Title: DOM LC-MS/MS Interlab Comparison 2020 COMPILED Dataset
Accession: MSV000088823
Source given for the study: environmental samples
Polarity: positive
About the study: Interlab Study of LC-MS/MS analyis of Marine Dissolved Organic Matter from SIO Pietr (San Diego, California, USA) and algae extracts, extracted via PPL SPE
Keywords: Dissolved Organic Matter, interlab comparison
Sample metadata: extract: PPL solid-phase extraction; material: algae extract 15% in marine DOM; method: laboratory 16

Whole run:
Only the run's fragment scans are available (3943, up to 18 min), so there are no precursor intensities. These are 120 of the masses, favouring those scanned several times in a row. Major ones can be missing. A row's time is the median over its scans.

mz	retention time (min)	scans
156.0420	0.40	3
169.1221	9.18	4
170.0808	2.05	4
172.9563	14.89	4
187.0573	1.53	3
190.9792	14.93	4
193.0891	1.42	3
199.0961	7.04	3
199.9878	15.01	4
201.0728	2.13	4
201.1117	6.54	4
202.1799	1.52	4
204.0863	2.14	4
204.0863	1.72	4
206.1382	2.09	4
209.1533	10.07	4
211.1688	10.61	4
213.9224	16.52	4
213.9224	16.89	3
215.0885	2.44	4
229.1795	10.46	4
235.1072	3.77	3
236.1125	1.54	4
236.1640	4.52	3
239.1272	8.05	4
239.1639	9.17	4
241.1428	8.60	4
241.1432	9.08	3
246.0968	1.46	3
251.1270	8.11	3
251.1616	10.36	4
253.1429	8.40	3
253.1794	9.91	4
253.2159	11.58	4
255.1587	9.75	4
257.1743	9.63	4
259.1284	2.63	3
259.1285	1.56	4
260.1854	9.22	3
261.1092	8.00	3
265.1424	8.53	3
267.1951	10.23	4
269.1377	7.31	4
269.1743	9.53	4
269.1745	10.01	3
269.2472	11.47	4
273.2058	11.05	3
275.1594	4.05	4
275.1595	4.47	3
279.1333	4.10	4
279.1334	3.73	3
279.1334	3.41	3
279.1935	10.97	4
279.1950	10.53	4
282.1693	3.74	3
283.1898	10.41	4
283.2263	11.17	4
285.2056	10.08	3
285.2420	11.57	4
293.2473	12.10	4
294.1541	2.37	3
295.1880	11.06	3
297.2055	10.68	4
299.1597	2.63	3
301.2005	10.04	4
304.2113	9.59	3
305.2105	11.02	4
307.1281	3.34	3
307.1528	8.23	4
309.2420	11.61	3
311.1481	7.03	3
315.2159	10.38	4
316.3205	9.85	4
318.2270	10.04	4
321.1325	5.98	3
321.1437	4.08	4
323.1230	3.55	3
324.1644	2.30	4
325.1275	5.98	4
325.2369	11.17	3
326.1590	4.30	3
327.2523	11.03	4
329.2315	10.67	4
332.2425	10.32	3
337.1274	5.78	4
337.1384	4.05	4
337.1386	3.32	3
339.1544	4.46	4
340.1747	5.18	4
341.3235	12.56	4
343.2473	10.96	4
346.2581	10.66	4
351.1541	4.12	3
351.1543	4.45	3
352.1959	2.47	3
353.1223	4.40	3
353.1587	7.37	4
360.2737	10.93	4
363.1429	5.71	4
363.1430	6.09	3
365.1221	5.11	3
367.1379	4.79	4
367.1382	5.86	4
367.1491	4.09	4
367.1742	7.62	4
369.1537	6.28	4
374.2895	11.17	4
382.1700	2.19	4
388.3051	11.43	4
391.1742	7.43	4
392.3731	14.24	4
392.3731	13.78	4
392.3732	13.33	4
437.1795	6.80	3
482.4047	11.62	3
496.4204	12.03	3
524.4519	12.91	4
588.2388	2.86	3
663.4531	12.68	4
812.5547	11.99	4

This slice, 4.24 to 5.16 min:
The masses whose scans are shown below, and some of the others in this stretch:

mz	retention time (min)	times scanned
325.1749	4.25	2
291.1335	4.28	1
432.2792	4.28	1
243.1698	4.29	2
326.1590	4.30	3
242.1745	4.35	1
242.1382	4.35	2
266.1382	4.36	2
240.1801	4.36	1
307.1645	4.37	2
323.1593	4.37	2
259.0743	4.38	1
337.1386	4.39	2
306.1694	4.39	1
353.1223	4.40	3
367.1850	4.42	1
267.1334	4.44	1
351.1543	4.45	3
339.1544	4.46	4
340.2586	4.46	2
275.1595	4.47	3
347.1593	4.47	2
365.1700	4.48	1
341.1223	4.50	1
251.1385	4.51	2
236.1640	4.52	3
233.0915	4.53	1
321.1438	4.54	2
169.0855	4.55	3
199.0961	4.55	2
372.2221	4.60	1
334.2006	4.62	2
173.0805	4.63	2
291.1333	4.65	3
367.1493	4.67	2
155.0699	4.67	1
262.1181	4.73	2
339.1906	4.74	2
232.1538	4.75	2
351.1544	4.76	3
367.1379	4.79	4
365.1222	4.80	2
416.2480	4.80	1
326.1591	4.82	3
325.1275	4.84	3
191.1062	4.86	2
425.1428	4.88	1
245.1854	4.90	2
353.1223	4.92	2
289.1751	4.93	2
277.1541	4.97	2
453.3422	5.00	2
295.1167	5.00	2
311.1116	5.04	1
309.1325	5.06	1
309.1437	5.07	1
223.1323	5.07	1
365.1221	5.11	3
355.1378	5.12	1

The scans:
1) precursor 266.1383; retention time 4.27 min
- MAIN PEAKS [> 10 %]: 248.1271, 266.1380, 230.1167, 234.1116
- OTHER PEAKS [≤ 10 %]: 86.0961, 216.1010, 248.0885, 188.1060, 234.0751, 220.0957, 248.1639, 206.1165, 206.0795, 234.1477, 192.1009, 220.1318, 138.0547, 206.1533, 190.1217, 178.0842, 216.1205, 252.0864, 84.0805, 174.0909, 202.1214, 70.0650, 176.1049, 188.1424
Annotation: The ion is C14H20NO4+.
Peak formulas, by exact mass: 86.0961: C5H12N+; 138.0547: C7H8NO2+; 188.1060: C12H14NO+ (C2H6O3 lost); 192.1009: C11H14NO2+ (C3H6O2 lost); 206.1165: C12H16NO2+ (C2H4O2 lost); 216.1010: C13H14NO2+; 220.0957: C12H14NO3+ (C2H6O lost); 220.1318: C13H18NO2+ (CH2O2 lost); 230.1167: C14H16NO2+ (2 H2O lost); 234.1116: C13H16NO3+ (CH4O lost); 248.1271: C14H18NO3+ (H2O lost); 266.1380: C14H20NO4+ (precursor)

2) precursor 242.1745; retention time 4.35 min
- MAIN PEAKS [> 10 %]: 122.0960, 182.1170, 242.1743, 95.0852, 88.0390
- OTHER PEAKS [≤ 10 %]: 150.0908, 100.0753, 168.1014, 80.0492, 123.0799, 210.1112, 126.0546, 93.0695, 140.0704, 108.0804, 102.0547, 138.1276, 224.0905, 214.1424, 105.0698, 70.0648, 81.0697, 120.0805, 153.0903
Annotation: The ion is C13H24NO3+.
Peak formulas, by exact mass: 80.0492: C5H6N+; 88.0390: C3H6NO2+; 95.0852: C7H11+; 100.0753: C5H10NO+; 122.0960: C8H12N+; 123.0799: C8H11O+; 168.1014: C9H14NO2+ (C4H10O lost); 182.1170: C10H16NO2+ (C3H8O lost); 242.1743: C13H24NO3+ (precursor)

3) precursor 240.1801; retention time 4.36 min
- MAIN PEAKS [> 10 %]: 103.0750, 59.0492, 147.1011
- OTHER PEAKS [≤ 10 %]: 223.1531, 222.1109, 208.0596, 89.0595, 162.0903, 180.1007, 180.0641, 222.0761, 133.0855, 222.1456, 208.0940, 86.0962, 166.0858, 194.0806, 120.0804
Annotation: C10H22O5, seen as [M+NH4]+; assigned to Tetraglyme, COCCOCCOCCOCCOC. Class: Organooxygen compounds.
Candidates for C10H22O5 [M+NH4]+, with the chance of each: Tetraglyme, COCCOCCOCCOCCOC (0.98); none of these (0.02)
Peak formulas, by exact mass: 59.0492: C3H7O+; 103.0750: C5H11O2+; 147.1011: C7H15O3+; 223.1531: C10H23O5+ (NH3 lost)

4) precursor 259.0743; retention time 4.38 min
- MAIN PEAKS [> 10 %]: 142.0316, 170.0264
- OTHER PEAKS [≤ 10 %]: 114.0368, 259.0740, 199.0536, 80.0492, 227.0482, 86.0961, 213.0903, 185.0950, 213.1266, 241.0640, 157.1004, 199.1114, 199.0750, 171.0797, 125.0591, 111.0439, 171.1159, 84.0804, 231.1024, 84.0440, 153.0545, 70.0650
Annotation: Likely formula C10H14N2O4S ([M+H]+, ion C10H15N2O4S+). Class: Carboxylic acids and derivatives.
Peak formulas, by exact mass: 114.0368: C5H8NS+; 142.0316: C6H8NOS+; 170.0264: C7H8NO2S+ (C3H7NO2 lost); 199.0536: C8H11N2O2S+ (C2H4O2 lost); 259.0740: C10H15N2O4S+ (precursor)

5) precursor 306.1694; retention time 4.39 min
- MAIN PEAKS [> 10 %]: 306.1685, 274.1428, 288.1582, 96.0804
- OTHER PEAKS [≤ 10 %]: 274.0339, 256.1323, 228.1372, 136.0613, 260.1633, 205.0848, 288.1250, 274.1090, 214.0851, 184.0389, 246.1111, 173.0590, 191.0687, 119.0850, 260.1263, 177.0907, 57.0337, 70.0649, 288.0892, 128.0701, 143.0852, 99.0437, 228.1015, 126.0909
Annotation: Likely formula C17H23NO4 ([M+H]+, ion C17H24NO4+).
Candidates for C17H23NO4 [M+H]+, with the chance of each: COC1CC=C2CCN3CCCC4(O)COC(=O)C=C4C23C1 (0.10); COC1CC=C2CCN3CCCC4(CO)OC(=O)C=C4C23C1 (0.06); CCC1=CC2CC3(OC(=O)C=C13)C1CCC(C(OC)OC)N21 (0.04); COC(=O)CCC1CC2=CC(=O)OC23CC1N1CCCCC13 (in silico) (0.03); none of these (0.77)
Peak formulas, by exact mass: 57.0337: C3H5O+; 70.0649: C4H8N+; 96.0804: C6H10N+; 99.0437: C5H7O2+; 119.0850: C9H11+; 126.0909: C7H12NO+; 128.0701: C6H10NO2+; 143.0852: C11H11+; 173.0590: C11H9O2+; 177.0907: C11H13O2+; 205.0848: C12H13O3+; 228.1015: C14H14NO2+; 228.1372: C15H18NO+ (C2H6O3 lost); 246.1111: C14H16NO3+ (C3H8O lost); 256.1323: C16H18NO2+; 260.1633: C16H22NO2+ (CH2O2 lost); 274.1428: C16H20NO3+ (CH4O lost); 288.1582: C17H22NO3+ (H2O lost); 306.1685: C17H24NO4+ (precursor)

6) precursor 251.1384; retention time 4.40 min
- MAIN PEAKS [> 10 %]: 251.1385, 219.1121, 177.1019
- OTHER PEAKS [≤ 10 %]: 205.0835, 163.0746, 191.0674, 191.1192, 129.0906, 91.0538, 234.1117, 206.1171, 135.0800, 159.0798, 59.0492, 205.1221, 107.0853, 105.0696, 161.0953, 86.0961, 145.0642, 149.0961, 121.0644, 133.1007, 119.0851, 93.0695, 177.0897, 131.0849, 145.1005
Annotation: The ion is C13H19N2O3+.
Peak formulas, by exact mass: 59.0492: C3H7O+; 86.0961: C5H12N+; 91.0538: C7H7+; 93.0695: C7H9+; 105.0696: C8H9+; 107.0853: C8H11+; 119.0851: C9H11+; 121.0644: C8H9O+; 129.0906: C7H13O2+; 131.0849: C10H11+; 133.1007: C10H13+; 135.0800: C9H11O+; 145.0642: C10H9O+; 145.1005: C11H13+; 149.0961: C10H13O+; 159.0798: C11H11O+ (C2H8N2O2 lost); 161.0953: C11H13O+ (C2H6N2O2 lost); 163.0746: C10H11O2+ (C3H8N2O lost); 177.0897: C11H13O2+ (C2H6N2O lost); 177.1019: C10H13N2O+ (C3H6O2 lost); 206.1171: C12H16NO2+ (CH3NO lost); 219.1121: C12H15N2O2+ (CH4O lost); 234.1117: C13H16NO3+ (NH3 lost); 251.1385: C13H19N2O3+ (precursor)

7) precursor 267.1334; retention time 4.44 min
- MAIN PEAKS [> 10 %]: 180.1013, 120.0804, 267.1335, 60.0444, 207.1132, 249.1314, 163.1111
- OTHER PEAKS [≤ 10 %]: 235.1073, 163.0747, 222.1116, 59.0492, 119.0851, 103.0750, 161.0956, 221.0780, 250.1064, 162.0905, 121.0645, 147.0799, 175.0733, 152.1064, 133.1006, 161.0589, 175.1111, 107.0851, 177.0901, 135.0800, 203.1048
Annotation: Likely formula C13H18N2O4 ([M+H]+, ion C13H19N2O4+). Class: Carboxylic acids and derivatives.
Peak formulas, by exact mass: 59.0492: C3H7O+; 60.0444: C2H6NO+; 103.0750: C5H11O2+; 119.0851: C9H11+; 120.0804: C8H10N+; 121.0645: C8H9O+; 133.1006: C10H13+; 147.0799: C10H11O+; 152.1064: C9H14NO+; 161.0589: C10H9O2+; 161.0956: C11H13O+; 162.0905: C10H12NO+; 163.0747: C10H11O2+; 163.1111: C11H15O+; 175.1111: C12H15O+ (CH4N2O3 lost); 180.1013: C10H14NO2+ (C3H5NO2 lost); 207.1132: C11H15N2O2+ (C2H4O2 lost); 222.1116: C12H16NO3+ (CH3NO lost); 235.1073: C12H15N2O3+ (CH4O lost); 250.1064: C13H16NO4+ (NH3 lost); 267.1335: C13H19N2O4+ (precursor)

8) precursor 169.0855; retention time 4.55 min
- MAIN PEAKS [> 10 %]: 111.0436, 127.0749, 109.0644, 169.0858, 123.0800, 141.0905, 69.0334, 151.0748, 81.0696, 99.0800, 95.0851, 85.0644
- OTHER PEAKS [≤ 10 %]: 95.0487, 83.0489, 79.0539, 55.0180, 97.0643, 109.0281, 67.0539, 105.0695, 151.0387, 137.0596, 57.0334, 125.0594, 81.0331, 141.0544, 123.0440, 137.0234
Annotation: The ion is C9H13O3+.
Candidates for C9H12O3 [M+H]+, with the chance of each: 3-methyl-2-(3-oxobutyl)-2H-furan-5-one, CC(=O)CCC1OC(=O)C=C1C (0.18); Epoxyoxophorone, CC1(C)CC(=O)C2OC2(C)C1=O (0.04); 2-(3-oxobutyl)cyclopentane-1,3-dione, CC(=O)CCC1C(=O)CCC1=O (0.03); CC(=O)CCC1=C(C)COC1=O (in silico) (0.03); none of these (0.72)
Peak formulas, by exact mass: 69.0334: C4H5O+; 81.0696: C6H9+ (C3H4O3 lost); 83.0489: C5H7O+ (C4H6O2 lost); 85.0644: C5H9O+ (C4H4O2 lost); 95.0487: C6H7O+ (C3H6O2 lost); 95.0851: C7H11+ (C2H2O3 lost); 99.0800: C6H11O+ (C3H2O2 lost); 109.0644: C7H9O+ (C2H4O2 lost); 111.0436: C6H7O2+ (C3H6O lost); 123.0800: C8H11O+ (CH2O2 lost); 127.0749: C7H11O2+ (C2H2O lost); 141.0905: C8H13O2+ (CO lost); 151.0748: C9H11O2+ (H2O lost); 169.0858: C9H13O3+ (precursor)

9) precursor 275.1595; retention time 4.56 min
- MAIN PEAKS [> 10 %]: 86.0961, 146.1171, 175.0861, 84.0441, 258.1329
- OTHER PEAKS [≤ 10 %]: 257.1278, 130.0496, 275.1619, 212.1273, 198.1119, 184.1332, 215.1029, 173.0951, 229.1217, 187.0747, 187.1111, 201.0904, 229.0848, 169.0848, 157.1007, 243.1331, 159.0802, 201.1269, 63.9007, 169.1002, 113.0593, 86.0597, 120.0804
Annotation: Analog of gamma-Glutamylleucine (CC(C)CC(NC(=O)CCC(N)C(=O)O)C(=O)O); mass difference +14.0157, +CH2. (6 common, 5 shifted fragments) Ion C12H23N2O5+, neutral C12H22N2O5. Suggests one more CH2 (methylated form or homolog). Treat the relationship as a lead only.
Peak formulas, by exact mass: 84.0441: C4H6NO+; 86.0597: C4H8NO+; 86.0961: C5H12N+; 130.0496: C5H8NO3+; 146.1171: C7H16NO2+; 169.0848: C9H13O3+; 184.1332: C10H18NO2+ (C2H5NO3 lost); 198.1119: C10H16NO3+ (C2H7NO2 lost); 212.1273: C11H18NO3+ (CH5NO2 lost); 243.1331: C11H19N2O4+ (CH4O lost); 258.1329: C12H20NO5+ (NH3 lost); 275.1619: C12H23N2O5+ (precursor)

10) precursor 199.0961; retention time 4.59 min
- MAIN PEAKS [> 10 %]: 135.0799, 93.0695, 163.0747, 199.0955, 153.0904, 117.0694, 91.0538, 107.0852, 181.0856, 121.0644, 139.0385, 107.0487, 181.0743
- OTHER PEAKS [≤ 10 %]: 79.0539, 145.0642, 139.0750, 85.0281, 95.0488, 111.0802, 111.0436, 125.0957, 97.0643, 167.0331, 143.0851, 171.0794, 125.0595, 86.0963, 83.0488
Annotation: The ion is C10H15O4+.
Peak formulas, by exact mass: 79.0539: C6H7+; 85.0281: C4H5O2+; 91.0538: C7H7+; 93.0695: C7H9+; 95.0488: C6H7O+; 97.0643: C6H9O+; 107.0487: C7H7O+ (C3H8O3 lost); 107.0852: C8H11+ (C2H4O4 lost); 111.0436: C6H7O2+ (C4H8O2 lost); 111.0802: C7H11O+ (C3H4O3 lost); 117.0694: C9H9+; 121.0644: C8H9O+ (C2H6O3 lost); 125.0957: C8H13O+ (C2H2O3 lost); 135.0799: C9H11O+ (CH2O2 + H2O lost); 139.0385: C7H7O3+ (C3H8O lost); 139.0750: C8H11O2+ (C2H4O2 lost); 145.0642: C10H9O+ (3 H2O lost); 153.0904: C9H13O2+ (CH2O2 lost); 163.0747: C10H11O2+ (2 H2O lost); 181.0856: C10H13O3+ (H2O lost); 199.0955: C10H15O4+ (precursor)

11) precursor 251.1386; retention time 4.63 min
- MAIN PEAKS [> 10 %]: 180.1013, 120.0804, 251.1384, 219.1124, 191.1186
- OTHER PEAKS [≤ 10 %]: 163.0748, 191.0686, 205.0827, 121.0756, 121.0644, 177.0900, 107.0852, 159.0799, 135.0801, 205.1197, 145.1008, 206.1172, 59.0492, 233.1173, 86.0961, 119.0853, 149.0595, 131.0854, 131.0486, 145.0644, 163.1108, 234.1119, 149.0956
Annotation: The ion is C13H19N2O3+. Class: Carboxylic acids and derivatives.
Peak formulas, by exact mass: 120.0804: C8H10N+; 121.0644: C8H9O+; 121.0756: C7H9N2+; 163.0748: C10H11O2+ (C3H8N2O lost); 180.1013: C10H14NO2+ (C3H5NO lost); 219.1124: C12H15N2O2+ (CH4O lost); 251.1384: C13H19N2O3+ (precursor)

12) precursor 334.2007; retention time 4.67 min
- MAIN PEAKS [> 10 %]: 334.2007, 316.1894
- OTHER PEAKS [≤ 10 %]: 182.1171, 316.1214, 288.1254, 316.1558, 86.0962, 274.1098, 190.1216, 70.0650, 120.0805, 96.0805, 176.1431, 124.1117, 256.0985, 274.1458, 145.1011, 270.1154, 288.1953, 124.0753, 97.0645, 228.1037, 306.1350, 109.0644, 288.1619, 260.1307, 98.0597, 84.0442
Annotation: Likely formula C19H27NO4 ([M+H]+, ion C19H28NO4+).
Candidates for C19H27NO4 [M+H]+, with the chance of each: Drotebanol, COc1ccc2c(c1OC)C13CCN(C)C(C2)C1(O)CCC(O)C3 (0.23); C=C1CC(O)C2C(OC(=O)C2N2CCCCC2)C2C(C)C(=O)CC12 (0.05); none of these (0.72)
Peak formulas, by exact mass: 70.0650: C4H8N+; 84.0442: C4H6NO+; 86.0962: C5H12N+; 96.0805: C6H10N+; 97.0645: C6H9O+; 98.0597: C5H8NO+; 109.0644: C7H9O+; 120.0805: C8H10N+; 124.0753: C7H10NO+; 124.1117: C8H14N+; 145.1011: C11H13+; 176.1431: C12H18N+; 182.1171: C10H16NO2+; 190.1216: C12H16NO+; 288.1953: C18H26NO2+ (CH2O2 lost); 316.1894: C19H26NO3+ (H2O lost); 334.2007: C19H28NO4+ (precursor)

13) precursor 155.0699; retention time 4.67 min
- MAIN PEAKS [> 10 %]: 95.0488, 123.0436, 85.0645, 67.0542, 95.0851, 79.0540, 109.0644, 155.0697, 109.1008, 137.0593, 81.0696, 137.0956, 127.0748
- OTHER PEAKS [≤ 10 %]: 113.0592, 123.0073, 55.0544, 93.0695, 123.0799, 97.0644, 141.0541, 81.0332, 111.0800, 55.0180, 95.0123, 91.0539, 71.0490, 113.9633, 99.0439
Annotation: The ion is C8H11O3+.
Peak formulas, by exact mass: 55.0180: C3H3O+; 55.0544: C4H7+; 67.0542: C5H7+ (C3H4O3 lost); 71.0490: C4H7O+ (C4H4O2 lost); 79.0540: C6H7+ (C2H4O3 lost); 81.0332: C5H5O+ (C3H6O2 lost); 81.0696: C6H9+ (C2H2O3 lost); 85.0645: C5H9O+ (C3H2O2 lost); 91.0539: C7H7+ (CH2O2 + H2O lost); 93.0695: C7H9+ (CH2O3 lost); 95.0123: C5H3O2+ (C3H8O lost); 95.0488: C6H7O+ (C2H4O2 lost); 97.0644: C6H9O+ (C2H2O2 lost); 109.0644: C7H9O+ (CH2O2 lost); 111.0800: C7H11O+ (CO2 lost); 113.0592: C6H9O2+ (C2H2O lost); 123.0436: C7H7O2+ (CH4O lost); 127.0748: C7H11O2+ (CO lost); 137.0593: C8H9O2+ (H2O lost); 141.0541: C7H9O3+ (CH2 lost); 155.0697: C8H11O3+ (precursor)

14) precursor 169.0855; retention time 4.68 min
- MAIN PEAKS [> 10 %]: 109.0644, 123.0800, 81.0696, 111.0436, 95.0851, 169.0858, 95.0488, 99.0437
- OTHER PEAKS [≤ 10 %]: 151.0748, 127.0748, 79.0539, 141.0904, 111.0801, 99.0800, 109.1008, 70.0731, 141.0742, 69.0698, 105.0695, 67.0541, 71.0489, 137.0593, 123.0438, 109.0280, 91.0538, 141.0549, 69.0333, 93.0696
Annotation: The ion is C9H13O3+.
Peak formulas, by exact mass: 79.0539: C6H7+ (C3H6O3 lost); 81.0696: C6H9+ (C3H4O3 lost); 95.0488: C6H7O+ (C3H6O2 lost); 95.0851: C7H11+ (C2H2O3 lost); 99.0437: C5H7O2+ (C4H6O lost); 99.0800: C6H11O+ (C3H2O2 lost); 109.0644: C7H9O+ (C2H4O2 lost); 111.0436: C6H7O2+ (C3H6O lost); 111.0801: C7H11O+ (C2H2O2 lost); 123.0800: C8H11O+ (CH2O2 lost); 127.0748: C7H11O2+ (C2H2O lost); 141.0904: C8H13O2+ (CO lost); 151.0748: C9H11O2+ (H2O lost); 169.0858: C9H13O3+ (precursor)

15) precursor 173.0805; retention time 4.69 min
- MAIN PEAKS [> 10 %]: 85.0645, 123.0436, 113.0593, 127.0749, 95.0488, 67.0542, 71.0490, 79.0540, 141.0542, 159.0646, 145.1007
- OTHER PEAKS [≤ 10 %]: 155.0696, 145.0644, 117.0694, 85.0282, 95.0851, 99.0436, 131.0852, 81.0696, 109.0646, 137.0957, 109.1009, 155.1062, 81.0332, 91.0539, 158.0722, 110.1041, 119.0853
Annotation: The ion is C8H13O4+.
Peak formulas, by exact mass: 67.0542: C5H7+; 71.0490: C4H7O+; 79.0540: C6H7+ (C2H6O4 lost); 85.0282: C4H5O2+ (C4H8O2 lost); 85.0645: C5H9O+ (C3H4O3 lost); 95.0488: C6H7O+ (C2H6O3 lost); 95.0851: C7H11+ (CH2O4 lost); 99.0436: C5H7O2+ (C3H6O2 lost); 113.0593: C6H9O2+ (C2H4O2 lost); 123.0436: C7H7O2+; 127.0749: C7H11O2+ (CH2O2 lost); 141.0542: C7H9O3+ (CH4O lost); 155.0696: C8H11O3+ (H2O lost); 159.0646: C7H11O4+ (CH2 lost)

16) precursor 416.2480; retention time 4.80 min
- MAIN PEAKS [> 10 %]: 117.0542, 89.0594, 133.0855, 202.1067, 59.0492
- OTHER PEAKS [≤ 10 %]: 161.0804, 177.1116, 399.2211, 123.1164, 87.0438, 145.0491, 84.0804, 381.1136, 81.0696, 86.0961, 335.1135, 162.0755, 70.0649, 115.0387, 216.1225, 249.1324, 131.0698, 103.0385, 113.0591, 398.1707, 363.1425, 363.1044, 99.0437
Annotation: The ion is C17H38NO10+. Class: Carboxylic acids and derivatives.
Peak formulas, by exact mass: 59.0492: C3H7O+; 87.0438: C4H7O2+; 89.0594: C4H9O2+; 117.0542: C5H9O3+; 123.1164: C9H15+; 133.0855: C6H13O3+; 145.0491: C6H9O4+; 161.0804: C7H13O4+; 177.1116: C8H17O4+; 202.1067: C9H16NO4+; 399.2211: C17H35O10+ (NH3 lost)

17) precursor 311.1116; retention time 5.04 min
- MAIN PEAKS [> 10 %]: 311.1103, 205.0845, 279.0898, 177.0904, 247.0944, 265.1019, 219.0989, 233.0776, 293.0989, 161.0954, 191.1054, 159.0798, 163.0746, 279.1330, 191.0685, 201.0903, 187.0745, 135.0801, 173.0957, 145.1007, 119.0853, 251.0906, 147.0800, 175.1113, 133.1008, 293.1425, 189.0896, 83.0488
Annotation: Likely formula C15H18O7 ([M+H]+, ion C15H19O7+).
Peak formulas, by exact mass: 83.0488: C5H7O+; 119.0853: C9H11+; 133.1008: C10H13+; 135.0801: C9H11O+; 145.1007: C11H13+; 147.0800: C10H11O+; 159.0798: C11H11O+; 161.0954: C11H13O+; 163.0746: C10H11O2+; 173.0957: C12H13O+; 175.1113: C12H15O+; 177.0904: C11H13O2+; 187.0745: C12H11O2+; 189.0896: C12H13O2+; 191.1054: C12H15O2+; 201.0903: C13H13O2+; 205.0845: C12H13O3+; 251.0906: C13H15O5+ (C2H4O2 lost); 311.1103: C15H19O7+ (precursor)

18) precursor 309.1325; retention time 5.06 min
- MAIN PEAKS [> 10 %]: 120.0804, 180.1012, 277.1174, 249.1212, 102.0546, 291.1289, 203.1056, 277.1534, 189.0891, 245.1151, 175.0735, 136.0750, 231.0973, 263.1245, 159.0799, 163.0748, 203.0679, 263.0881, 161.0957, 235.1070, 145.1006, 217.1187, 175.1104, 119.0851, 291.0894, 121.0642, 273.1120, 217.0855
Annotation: Mass differences fit 2 H2O to 273.1120, C6H10O4 to 163.0748. Small ions: 145.1006 C11H13+, 136.0750 C8H10NO+, 121.0642 C8H9O+, 120.0804 C8H10N+, 119.0851 C9H11+, 102.0546 C4H8NO2+. Often a marker: 136.0750 (tyrosine immonium), 120.0804 (phenylalanine immonium); isomers are possible. No formula scored well. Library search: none.

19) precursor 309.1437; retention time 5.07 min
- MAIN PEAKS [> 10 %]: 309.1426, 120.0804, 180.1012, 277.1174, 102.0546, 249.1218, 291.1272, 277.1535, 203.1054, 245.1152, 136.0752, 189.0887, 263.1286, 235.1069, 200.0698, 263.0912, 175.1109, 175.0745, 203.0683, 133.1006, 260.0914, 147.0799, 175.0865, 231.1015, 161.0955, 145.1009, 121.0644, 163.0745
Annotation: [M+H]+ of C15H20N2O5; a weak lead is COC(=O)CC(N)C(=O)NC(Cc1ccccc1)C(=O)OC or something close to it. Class: Carboxylic acids and derivatives.
Candidates for C15H20N2O5 [M+H]+, with the chance of each: COC(=O)CC(N)C(=O)NC(Cc1ccccc1)C(=O)OC (0.43); none of these (0.57)
Peak formulas, by exact mass: 102.0546: C4H8NO2+; 120.0804: C8H10N+; 121.0644: C8H9O+; 133.1006: C10H13+; 136.0752: C8H10NO+; 145.1009: C11H13+; 147.0799: C10H11O+; 161.0955: C11H13O+; 163.0745: C10H11O2+; 175.0745: C11H11O2+; 175.0865: C10H11N2O+; 175.1109: C12H15O+; 180.1012: C10H14NO2+; 200.0698: C12H10NO2+; 203.1054: C13H15O2+; 231.1015: C14H15O3+ (CH6N2O2 lost); 235.1069: C12H15N2O3+ (C3H6O2 lost); 249.1218: C13H17N2O3+ (C2H4O2 lost); 260.0914: C14H14NO4+; 263.0912: C14H15O5+ (CH6N2 lost); 277.1174: C14H17N2O4+ (CH4O lost); 309.1426: C15H21N2O5+ (precursor)

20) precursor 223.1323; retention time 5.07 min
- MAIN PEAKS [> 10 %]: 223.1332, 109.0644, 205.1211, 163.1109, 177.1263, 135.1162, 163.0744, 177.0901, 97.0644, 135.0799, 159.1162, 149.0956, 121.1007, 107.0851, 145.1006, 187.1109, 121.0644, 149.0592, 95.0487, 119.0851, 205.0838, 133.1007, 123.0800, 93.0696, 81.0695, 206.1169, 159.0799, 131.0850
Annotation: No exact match. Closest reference: Rupestonic acid, C=C(C(=O)O)C1CCC(C)C2CC(=O)C(C)=C2C1 ([M+H]+ 249.1485), shifted by -26.0157 (-C2H2). (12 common, 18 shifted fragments) So [M+H]+ of C13H18O3. The link is tentative.
Peak formulas, by exact mass: 81.0695: C6H9+; 93.0696: C7H9+; 95.0487: C6H7O+; 97.0644: C6H9O+; 107.0851: C8H11+; 109.0644: C7H9O+; 119.0851: C9H11+; 121.0644: C8H9O+; 121.1007: C9H13+; 123.0800: C8H11O+; 131.0850: C10H11+ (C3H8O3 lost); 133.1007: C10H13+ (C3H6O3 lost); 135.0799: C9H11O+ (C4H8O2 lost); 135.1162: C10H15+ (C3H4O3 lost); 145.1006: C11H13+ (C2H6O3 lost); 149.0592: C9H9O2+ (C4H10O lost); 149.0956: C10H13O+ (C3H6O2 lost); 159.1162: C12H15+ (CH2O2 + H2O lost); 163.0744: C10H11O2+ (C3H8O lost); 163.1109: C11H15O+ (C2H4O2 lost); 177.1263: C12H17O+ (CH2O2 lost); 187.1109: C13H15O+ (2 H2O lost); 205.1211: C13H17O2+ (H2O lost); 223.1332: C13H19O3+ (precursor)

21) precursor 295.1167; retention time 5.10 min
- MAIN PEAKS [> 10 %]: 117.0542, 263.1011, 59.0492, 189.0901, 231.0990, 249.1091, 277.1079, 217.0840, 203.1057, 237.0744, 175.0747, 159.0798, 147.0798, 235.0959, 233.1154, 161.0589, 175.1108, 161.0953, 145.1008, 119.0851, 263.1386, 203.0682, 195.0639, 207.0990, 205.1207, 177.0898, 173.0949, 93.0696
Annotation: Mass differences fit C2H4O2 to 235.0959, C6H8O6 to 119.0851. Small ions: 145.1008 C11H13+, 119.0851 C9H11+, 117.0542 C5H9O3+, 93.0696 C7H9+, 59.0492 C3H7O+. No formula scored well. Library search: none.

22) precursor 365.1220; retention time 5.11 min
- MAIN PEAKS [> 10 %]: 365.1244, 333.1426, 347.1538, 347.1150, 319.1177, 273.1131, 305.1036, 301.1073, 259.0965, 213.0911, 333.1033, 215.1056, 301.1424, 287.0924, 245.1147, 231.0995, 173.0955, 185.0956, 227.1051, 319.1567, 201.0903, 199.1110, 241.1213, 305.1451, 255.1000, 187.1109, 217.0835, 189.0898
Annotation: Likely formula C18H20O8 ([M+H]+, ion C18H21O8+). This scan alone may not settle the call.
Peak formulas, by exact mass: 173.0955: C12H13O+; 185.0956: C13H13O+; 187.1109: C13H15O+; 189.0898: C12H13O2+; 199.1110: C14H15O+; 201.0903: C13H13O2+; 213.0911: C14H13O2+; 215.1056: C14H15O2+; 241.1213: C16H17O2+; 255.1000: C16H15O3+; 259.0965: C15H15O4+; 301.1073: C17H17O5+ (CH2O2 + H2O lost); 319.1177: C17H19O6+ (CH2O2 lost); 365.1244: C18H21O8+ (precursor)

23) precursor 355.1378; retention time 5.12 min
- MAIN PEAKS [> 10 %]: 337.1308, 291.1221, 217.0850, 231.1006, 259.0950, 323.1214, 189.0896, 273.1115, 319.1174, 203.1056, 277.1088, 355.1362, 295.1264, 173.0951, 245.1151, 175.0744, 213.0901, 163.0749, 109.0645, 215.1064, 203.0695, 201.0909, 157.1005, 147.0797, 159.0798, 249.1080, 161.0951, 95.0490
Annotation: Likely formula C17H22O8 ([M+H]+, ion C17H23O8+).
Peak formulas, by exact mass: 95.0490: C6H7O+; 109.0645: C7H9O+; 147.0797: C10H11O+; 157.1005: C12H13+; 159.0798: C11H11O+; 161.0951: C11H13O+; 163.0749: C10H11O2+; 173.0951: C12H13O+; 175.0744: C11H11O2+; 189.0896: C12H13O2+; 201.0909: C13H13O2+; 203.0695: C12H11O3+; 203.1056: C13H15O2+; 213.0901: C14H13O2+; 215.1064: C14H15O2+; 217.0850: C13H13O3+; 231.1006: C14H15O3+; 259.0950: C15H15O4+; 273.1115: C16H17O4+; 291.1221: C16H19O5+ (CH2O2 + H2O lost); 319.1174: C17H19O6+ (2 H2O lost); 355.1362: C17H23O8+ (precursor)

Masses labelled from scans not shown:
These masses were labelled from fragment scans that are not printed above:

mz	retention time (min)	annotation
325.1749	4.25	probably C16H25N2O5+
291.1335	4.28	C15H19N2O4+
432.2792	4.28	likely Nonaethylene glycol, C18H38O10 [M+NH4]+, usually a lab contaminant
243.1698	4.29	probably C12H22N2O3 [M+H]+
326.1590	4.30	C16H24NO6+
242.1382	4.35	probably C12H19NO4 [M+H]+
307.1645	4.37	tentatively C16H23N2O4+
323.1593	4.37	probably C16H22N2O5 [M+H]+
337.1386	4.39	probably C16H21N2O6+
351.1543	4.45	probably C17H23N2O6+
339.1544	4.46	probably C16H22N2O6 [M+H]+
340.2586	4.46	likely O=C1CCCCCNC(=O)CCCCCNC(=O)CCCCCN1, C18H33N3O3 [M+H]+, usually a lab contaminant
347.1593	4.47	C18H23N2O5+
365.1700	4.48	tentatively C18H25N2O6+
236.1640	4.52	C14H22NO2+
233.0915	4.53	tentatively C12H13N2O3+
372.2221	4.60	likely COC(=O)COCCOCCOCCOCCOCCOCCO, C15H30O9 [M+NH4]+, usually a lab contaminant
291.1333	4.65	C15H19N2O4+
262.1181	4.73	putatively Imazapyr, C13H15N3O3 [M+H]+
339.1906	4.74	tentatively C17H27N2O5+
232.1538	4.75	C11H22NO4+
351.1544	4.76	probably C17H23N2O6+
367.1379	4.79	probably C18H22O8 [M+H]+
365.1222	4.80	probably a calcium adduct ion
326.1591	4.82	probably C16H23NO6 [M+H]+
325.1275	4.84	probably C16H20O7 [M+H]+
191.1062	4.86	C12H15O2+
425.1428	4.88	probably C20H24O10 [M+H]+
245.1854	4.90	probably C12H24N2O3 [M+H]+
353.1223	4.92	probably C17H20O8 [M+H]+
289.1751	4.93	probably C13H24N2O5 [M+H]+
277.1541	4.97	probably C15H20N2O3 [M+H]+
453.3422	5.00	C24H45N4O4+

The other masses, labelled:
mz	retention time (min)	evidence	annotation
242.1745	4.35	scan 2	C13H24NO3+
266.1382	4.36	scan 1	C14H20NO4+
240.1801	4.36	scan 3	Tetraglyme, C10H22O5 [M+NH4]+, usually a lab contaminant
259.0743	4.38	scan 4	probably C10H14N2O4S [M+H]+
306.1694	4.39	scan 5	probably C17H23NO4 [M+H]+
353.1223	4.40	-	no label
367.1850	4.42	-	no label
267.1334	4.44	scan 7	probably C13H18N2O4 [M+H]+
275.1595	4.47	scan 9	C12H23N2O5+
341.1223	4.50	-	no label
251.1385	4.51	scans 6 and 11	C13H19N2O3+
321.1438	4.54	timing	probably [M+H-H2O]+ of the molecule that gives 339.1544 (C16H22N2O6)
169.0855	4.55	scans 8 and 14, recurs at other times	C9H13O3+ (perhaps background, or a peak's tail)
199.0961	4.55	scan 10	C10H15O4+
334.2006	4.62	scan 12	probably C19H27NO4 [M+H]+
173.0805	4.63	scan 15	C8H13O4+
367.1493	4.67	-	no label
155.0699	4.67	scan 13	C8H11O3+
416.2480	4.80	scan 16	C17H38NO10+
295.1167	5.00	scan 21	no label
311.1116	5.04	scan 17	probably C15H18O7 [M+H]+
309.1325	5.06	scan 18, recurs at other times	no label (perhaps background, or a peak's tail)
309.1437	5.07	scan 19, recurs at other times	tentatively COC(=O)CC(N)C(=O)NC(Cc1ccccc1)C(=O)OC or an isomer, C15H20N2O5 [M+H]+ (perhaps background, or a peak's tail)
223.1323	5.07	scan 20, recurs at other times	probably C13H18O3 [M+H]+ (perhaps background, or a peak's tail)
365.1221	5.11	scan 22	probably C18H20O8 [M+H]+
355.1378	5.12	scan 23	probably C17H22O8 [M+H]+

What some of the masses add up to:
- At 4.46 min, 2 masses probably come from one molecule, C16H22N2O6: 339.1544 [M+H]+ and 321.1438 [M+H-H2O]+.